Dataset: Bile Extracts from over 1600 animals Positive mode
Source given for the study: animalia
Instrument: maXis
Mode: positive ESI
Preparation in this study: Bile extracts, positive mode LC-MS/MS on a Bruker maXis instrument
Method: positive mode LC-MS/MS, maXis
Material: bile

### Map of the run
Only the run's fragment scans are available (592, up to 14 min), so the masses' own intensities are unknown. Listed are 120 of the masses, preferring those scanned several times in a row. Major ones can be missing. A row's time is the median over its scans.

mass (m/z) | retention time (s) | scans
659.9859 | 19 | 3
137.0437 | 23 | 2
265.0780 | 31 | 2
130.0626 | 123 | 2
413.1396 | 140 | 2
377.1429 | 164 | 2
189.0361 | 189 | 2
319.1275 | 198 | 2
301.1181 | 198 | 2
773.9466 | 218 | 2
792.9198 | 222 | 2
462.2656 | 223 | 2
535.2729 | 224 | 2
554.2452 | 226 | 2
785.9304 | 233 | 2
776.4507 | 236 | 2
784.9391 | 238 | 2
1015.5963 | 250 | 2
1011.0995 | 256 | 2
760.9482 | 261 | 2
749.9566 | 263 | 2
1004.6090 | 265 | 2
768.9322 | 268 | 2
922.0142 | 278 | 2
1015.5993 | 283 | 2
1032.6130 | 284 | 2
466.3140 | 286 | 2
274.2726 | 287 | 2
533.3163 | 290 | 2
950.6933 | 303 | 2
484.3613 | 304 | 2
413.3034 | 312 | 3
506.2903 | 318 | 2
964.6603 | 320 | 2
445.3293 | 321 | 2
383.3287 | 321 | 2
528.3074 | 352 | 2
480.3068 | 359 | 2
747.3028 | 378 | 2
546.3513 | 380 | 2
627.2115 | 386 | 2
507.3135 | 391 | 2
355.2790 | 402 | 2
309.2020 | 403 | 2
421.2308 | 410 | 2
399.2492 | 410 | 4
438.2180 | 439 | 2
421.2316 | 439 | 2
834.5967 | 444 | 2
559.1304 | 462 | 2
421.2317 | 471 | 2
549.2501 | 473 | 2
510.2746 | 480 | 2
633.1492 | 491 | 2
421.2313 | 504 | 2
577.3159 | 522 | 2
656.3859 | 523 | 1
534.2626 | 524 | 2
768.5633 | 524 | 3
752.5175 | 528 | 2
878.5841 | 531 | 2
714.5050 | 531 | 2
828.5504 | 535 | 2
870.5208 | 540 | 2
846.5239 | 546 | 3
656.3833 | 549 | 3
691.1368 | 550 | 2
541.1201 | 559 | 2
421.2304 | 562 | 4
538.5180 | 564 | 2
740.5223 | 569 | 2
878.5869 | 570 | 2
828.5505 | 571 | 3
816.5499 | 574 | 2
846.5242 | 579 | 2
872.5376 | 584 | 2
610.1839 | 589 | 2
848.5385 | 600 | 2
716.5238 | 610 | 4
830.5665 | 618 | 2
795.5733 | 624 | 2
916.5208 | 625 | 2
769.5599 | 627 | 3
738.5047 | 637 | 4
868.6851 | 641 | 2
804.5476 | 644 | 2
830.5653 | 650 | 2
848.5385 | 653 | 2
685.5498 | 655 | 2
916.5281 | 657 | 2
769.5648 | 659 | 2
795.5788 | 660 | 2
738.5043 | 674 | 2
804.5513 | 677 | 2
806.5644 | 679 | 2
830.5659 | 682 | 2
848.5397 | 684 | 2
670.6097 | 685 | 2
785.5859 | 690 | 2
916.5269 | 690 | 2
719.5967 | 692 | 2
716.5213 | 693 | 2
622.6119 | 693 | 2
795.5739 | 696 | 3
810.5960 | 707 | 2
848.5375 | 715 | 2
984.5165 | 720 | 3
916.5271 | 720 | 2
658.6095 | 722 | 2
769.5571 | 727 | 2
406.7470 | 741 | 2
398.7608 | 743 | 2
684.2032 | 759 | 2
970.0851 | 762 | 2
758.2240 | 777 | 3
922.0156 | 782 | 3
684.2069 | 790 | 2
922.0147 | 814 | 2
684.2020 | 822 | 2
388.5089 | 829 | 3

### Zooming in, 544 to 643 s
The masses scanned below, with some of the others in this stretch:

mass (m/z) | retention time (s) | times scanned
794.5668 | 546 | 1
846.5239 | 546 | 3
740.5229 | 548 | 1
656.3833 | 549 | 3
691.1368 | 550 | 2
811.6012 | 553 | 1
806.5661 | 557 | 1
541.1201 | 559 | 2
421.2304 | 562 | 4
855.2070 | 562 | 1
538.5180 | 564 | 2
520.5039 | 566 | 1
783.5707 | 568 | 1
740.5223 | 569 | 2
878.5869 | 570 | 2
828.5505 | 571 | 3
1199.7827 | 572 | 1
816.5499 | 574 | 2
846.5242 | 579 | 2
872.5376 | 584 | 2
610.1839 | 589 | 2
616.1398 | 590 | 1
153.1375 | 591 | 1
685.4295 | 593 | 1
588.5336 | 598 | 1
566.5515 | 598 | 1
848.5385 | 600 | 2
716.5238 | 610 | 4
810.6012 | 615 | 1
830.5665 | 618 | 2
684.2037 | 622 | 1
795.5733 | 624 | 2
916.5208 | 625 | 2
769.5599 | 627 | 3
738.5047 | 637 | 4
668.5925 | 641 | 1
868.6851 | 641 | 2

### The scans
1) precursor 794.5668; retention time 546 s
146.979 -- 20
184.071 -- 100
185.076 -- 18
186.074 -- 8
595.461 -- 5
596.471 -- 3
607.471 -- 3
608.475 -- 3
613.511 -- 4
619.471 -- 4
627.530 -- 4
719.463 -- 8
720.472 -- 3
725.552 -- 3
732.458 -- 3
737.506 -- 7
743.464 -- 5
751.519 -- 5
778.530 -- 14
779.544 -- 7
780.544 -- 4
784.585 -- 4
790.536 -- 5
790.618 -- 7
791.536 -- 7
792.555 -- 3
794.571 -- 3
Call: C45H81NO8P+; most likely C45H80NO8P as [M+H]+. No structure assigned. Estimated probability 0.76. Class: Glycerophospholipids.
Peak formulas, by exact mass: 184.071 C5H15NO4P+; 737.506 C42H74O8P+; 751.519 C43H76O8P+; 778.530 C44H77NO8P+; 780.544 C44H79NO8P+; 794.571 C45H81NO8P+ (precursor)

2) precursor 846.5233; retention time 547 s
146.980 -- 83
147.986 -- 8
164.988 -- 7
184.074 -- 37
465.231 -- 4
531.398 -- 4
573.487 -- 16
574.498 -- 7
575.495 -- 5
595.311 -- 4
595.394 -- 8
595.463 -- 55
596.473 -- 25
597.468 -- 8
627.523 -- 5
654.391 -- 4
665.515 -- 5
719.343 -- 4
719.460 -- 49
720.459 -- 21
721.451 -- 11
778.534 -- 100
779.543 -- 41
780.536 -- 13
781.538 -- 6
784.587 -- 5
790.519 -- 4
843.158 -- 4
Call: Tentative composition C45H78NNaO10P+. This ion alone may not settle the call. Estimated probability 0.63.
Peak formulas, by exact mass: 146.980 C2H5NaO4P+

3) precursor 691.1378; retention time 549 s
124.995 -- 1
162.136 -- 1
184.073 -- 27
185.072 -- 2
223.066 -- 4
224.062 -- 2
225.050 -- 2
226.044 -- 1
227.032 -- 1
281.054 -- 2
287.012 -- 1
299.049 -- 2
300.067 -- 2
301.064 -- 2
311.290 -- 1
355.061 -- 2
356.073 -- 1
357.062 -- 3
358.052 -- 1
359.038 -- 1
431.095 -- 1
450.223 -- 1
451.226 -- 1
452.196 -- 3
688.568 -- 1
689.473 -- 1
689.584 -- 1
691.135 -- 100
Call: Reads as inorganic or metal-containing ion. This scan alone may not settle the call. Estimated probability 0.70.

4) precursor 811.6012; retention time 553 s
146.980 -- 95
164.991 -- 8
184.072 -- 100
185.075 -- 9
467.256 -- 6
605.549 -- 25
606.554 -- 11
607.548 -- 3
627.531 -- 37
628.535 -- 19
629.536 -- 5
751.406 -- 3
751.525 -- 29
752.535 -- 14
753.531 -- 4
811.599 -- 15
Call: A weak lead: PC 38:4, C46H84NO8P, [M+H]+. What was isolated is the M+1 isotope of that ion. Estimated probability 0.67.

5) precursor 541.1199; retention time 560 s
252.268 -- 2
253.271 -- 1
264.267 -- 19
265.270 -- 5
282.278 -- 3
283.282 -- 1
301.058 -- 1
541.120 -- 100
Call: Reads as siloxane background ion. This scan alone may not settle the call. Estimated probability 0.90.

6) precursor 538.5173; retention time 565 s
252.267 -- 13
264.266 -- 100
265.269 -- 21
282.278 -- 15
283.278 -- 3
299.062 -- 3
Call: [M+H]+ of Cer 18:1;O2/16:0, C34H67NO3 (rule-based lipid annotation). Double-bond positions are not determined.
Peak formulas, by exact mass: 252.267 C17H34N+; 264.266 C18H34N+; 282.278 C18H36NO+

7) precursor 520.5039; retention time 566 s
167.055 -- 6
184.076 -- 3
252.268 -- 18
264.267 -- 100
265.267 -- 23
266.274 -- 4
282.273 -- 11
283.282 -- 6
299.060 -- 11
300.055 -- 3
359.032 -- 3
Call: Appears at about the same time as scan 6, and the two masses fit one molecule, C34H67NO3, as [M+H]+ there and [M+H-H2O]+ here. The ion is then C34H66NO2+.
Peak formulas, by exact mass: 252.268 C17H34N+; 264.267 C18H34N+

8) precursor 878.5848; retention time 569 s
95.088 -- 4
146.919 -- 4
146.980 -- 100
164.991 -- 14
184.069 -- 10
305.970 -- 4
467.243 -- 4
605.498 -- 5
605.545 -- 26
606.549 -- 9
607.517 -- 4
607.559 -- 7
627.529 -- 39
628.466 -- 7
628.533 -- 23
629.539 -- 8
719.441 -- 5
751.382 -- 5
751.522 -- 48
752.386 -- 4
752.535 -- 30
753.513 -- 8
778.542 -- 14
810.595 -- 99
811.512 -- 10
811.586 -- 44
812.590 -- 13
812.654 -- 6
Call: Tentative composition C47H86NNaO10P+. This ion alone may not settle the call. Estimated probability 0.69.
Peak formulas, by exact mass: 146.980 C2H5NaO4P+; 164.991 C2H7NaO5P+

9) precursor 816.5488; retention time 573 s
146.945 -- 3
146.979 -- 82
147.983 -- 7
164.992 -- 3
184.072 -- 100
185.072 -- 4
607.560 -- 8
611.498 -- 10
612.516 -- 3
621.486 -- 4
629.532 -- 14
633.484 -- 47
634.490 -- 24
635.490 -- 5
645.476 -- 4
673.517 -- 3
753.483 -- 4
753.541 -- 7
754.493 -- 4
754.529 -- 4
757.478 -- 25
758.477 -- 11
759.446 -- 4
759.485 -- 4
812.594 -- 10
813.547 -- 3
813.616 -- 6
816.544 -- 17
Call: Tentative composition C47H79NO8P+. This scan alone may not settle the call. Estimated probability 0.70.
Peak formulas, by exact mass: 184.072 C5H15NO4P+; 757.478 C44H70O8P+; 758.477 C43H69NO8P+; 816.544 C47H79NO8P+ (precursor)

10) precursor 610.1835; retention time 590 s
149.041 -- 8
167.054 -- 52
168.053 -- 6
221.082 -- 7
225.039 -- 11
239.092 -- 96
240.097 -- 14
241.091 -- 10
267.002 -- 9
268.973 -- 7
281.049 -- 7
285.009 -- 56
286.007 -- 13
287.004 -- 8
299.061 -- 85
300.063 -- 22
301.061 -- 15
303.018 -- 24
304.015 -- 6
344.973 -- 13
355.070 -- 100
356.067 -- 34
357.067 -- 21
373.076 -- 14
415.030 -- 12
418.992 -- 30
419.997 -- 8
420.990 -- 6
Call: Reads as siloxane background ion. Estimated probability 0.95.

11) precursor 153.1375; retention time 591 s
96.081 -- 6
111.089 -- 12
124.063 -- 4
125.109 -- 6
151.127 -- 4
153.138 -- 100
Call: The ion is C9H17N2+.

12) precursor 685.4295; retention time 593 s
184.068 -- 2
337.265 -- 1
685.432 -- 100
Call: Tentative composition C42H63NaO4P+. This ion alone may not settle the call.

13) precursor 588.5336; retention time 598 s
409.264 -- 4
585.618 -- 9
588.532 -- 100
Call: The ion is C36H71NNaO3+. This ion alone may not settle the call.

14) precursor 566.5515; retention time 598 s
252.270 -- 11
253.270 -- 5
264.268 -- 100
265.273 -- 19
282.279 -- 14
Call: Cer 18:1;O2/18:0, C36H71NO3, [M+H]+; ceramide by its class-specific fragments.
Peak formulas, by exact mass: 252.270 C17H34N+; 264.268 C18H34N+; 282.279 C18H36NO+

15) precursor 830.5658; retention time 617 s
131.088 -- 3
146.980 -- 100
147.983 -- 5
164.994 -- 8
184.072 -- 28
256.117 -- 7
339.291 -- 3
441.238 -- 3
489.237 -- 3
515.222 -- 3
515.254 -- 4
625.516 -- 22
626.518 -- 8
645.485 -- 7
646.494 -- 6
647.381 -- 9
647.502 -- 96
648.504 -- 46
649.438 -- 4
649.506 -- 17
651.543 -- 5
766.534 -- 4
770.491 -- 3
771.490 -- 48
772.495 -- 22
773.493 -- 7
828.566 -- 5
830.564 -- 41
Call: C46H82NNaO8P+; most likely C46H82NO8P as [M+Na]+. No structure assigned. Estimated probability 0.74. Class: Glycerophospholipids.
Peak formulas, by exact mass: 146.980 C2H5NaO4P+; 771.490 C43H73NaO8P+; 830.564 C46H82NNaO8P+ (precursor)

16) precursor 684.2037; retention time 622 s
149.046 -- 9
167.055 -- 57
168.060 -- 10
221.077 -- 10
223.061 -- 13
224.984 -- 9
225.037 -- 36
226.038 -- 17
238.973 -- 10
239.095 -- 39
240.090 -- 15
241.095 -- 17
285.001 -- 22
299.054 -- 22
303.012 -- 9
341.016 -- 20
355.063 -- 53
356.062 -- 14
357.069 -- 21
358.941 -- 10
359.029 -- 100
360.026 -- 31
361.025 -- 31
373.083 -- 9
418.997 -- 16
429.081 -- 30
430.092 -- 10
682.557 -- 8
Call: Reads as siloxane background ion. Estimated probability 0.95.

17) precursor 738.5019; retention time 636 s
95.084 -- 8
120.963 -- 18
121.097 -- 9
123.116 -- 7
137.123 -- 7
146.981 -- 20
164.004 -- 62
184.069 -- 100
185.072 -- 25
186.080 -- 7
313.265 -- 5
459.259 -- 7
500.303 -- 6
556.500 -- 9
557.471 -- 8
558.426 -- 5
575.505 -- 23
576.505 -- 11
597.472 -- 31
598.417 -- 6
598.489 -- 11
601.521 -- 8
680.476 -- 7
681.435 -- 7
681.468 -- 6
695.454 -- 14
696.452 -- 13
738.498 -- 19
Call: Tentative composition C39H74NNaO8P+. Estimated probability 0.59.
Peak formulas, by exact mass: 146.981 C2H5NaO4P+; 500.303 C24H48NNaO6P+; 575.505 C37H67O4+; 601.521 C37H70NaO4+; 695.454 C37H69NaO8P+; 696.452 C36H68NNaO8P+; 738.498 C39H74NNaO8P+ (precursor)

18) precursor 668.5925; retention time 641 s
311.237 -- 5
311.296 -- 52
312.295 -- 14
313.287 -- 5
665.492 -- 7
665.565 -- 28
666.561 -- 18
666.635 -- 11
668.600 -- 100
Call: Reads as inorganic or metal-containing ion. This scan alone may not settle the call. Estimated probability 0.71.

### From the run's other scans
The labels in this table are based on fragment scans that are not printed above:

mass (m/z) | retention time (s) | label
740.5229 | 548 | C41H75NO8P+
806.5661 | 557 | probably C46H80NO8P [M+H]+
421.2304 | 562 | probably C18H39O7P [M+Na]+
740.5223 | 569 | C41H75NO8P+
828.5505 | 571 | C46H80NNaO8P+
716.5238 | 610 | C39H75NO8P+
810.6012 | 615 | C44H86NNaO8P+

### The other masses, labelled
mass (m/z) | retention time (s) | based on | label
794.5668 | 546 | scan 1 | probably C45H80NO8P [M+H]+
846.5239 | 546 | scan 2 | tentatively C45H78NNaO10P+
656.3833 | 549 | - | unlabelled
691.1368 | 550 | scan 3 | probably an inorganic or metal-containing ion
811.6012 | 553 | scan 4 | perhaps an isotope peak of C46H85NO8P+
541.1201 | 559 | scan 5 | probably a siloxane background ion
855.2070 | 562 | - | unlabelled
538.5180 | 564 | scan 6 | Cer 18:1;O2/16:0, C34H67NO3 [M+H]+
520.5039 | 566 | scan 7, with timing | probably [M+H-H2O]+ of the molecule that gives 538.5180 (Cer 18:1;O2/16:0)
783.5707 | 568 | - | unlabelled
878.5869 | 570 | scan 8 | tentatively C47H86NNaO10P+
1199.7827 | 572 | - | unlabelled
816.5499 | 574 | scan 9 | tentatively C47H79NO8P+
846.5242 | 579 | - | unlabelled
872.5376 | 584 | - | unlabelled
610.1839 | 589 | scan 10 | probably a siloxane background ion
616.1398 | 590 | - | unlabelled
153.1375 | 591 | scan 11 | probably C9H17N2+
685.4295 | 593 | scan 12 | tentatively C42H63NaO4P+
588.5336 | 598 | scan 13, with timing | probably [M+Na]+ of the molecule that gives 566.5515 (Cer 18:1;O2/18:0)
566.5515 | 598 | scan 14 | Cer 18:1;O2/18:0, C36H71NO3 [M+H]+
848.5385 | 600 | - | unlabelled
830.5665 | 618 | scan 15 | probably C46H82NO8P [M+Na]+
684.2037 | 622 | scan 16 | probably a siloxane background ion
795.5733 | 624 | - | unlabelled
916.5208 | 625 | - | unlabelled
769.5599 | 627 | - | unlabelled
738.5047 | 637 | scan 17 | tentatively C39H74NNaO8P+
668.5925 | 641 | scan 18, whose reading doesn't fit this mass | unlabelled
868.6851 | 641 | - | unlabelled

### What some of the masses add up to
- At 564 s, 2 masses probably come from one molecule, Cer 18:1;O2/16:0 (C34H67NO3): 538.5180 [M+H]+ and 520.5039 [M+H-H2O]+.
- At 598 s, 2 masses probably come from one molecule, Cer 18:1;O2/18:0 (C36H71NO3): 566.5515 [M+H]+ and 588.5336 [M+Na]+.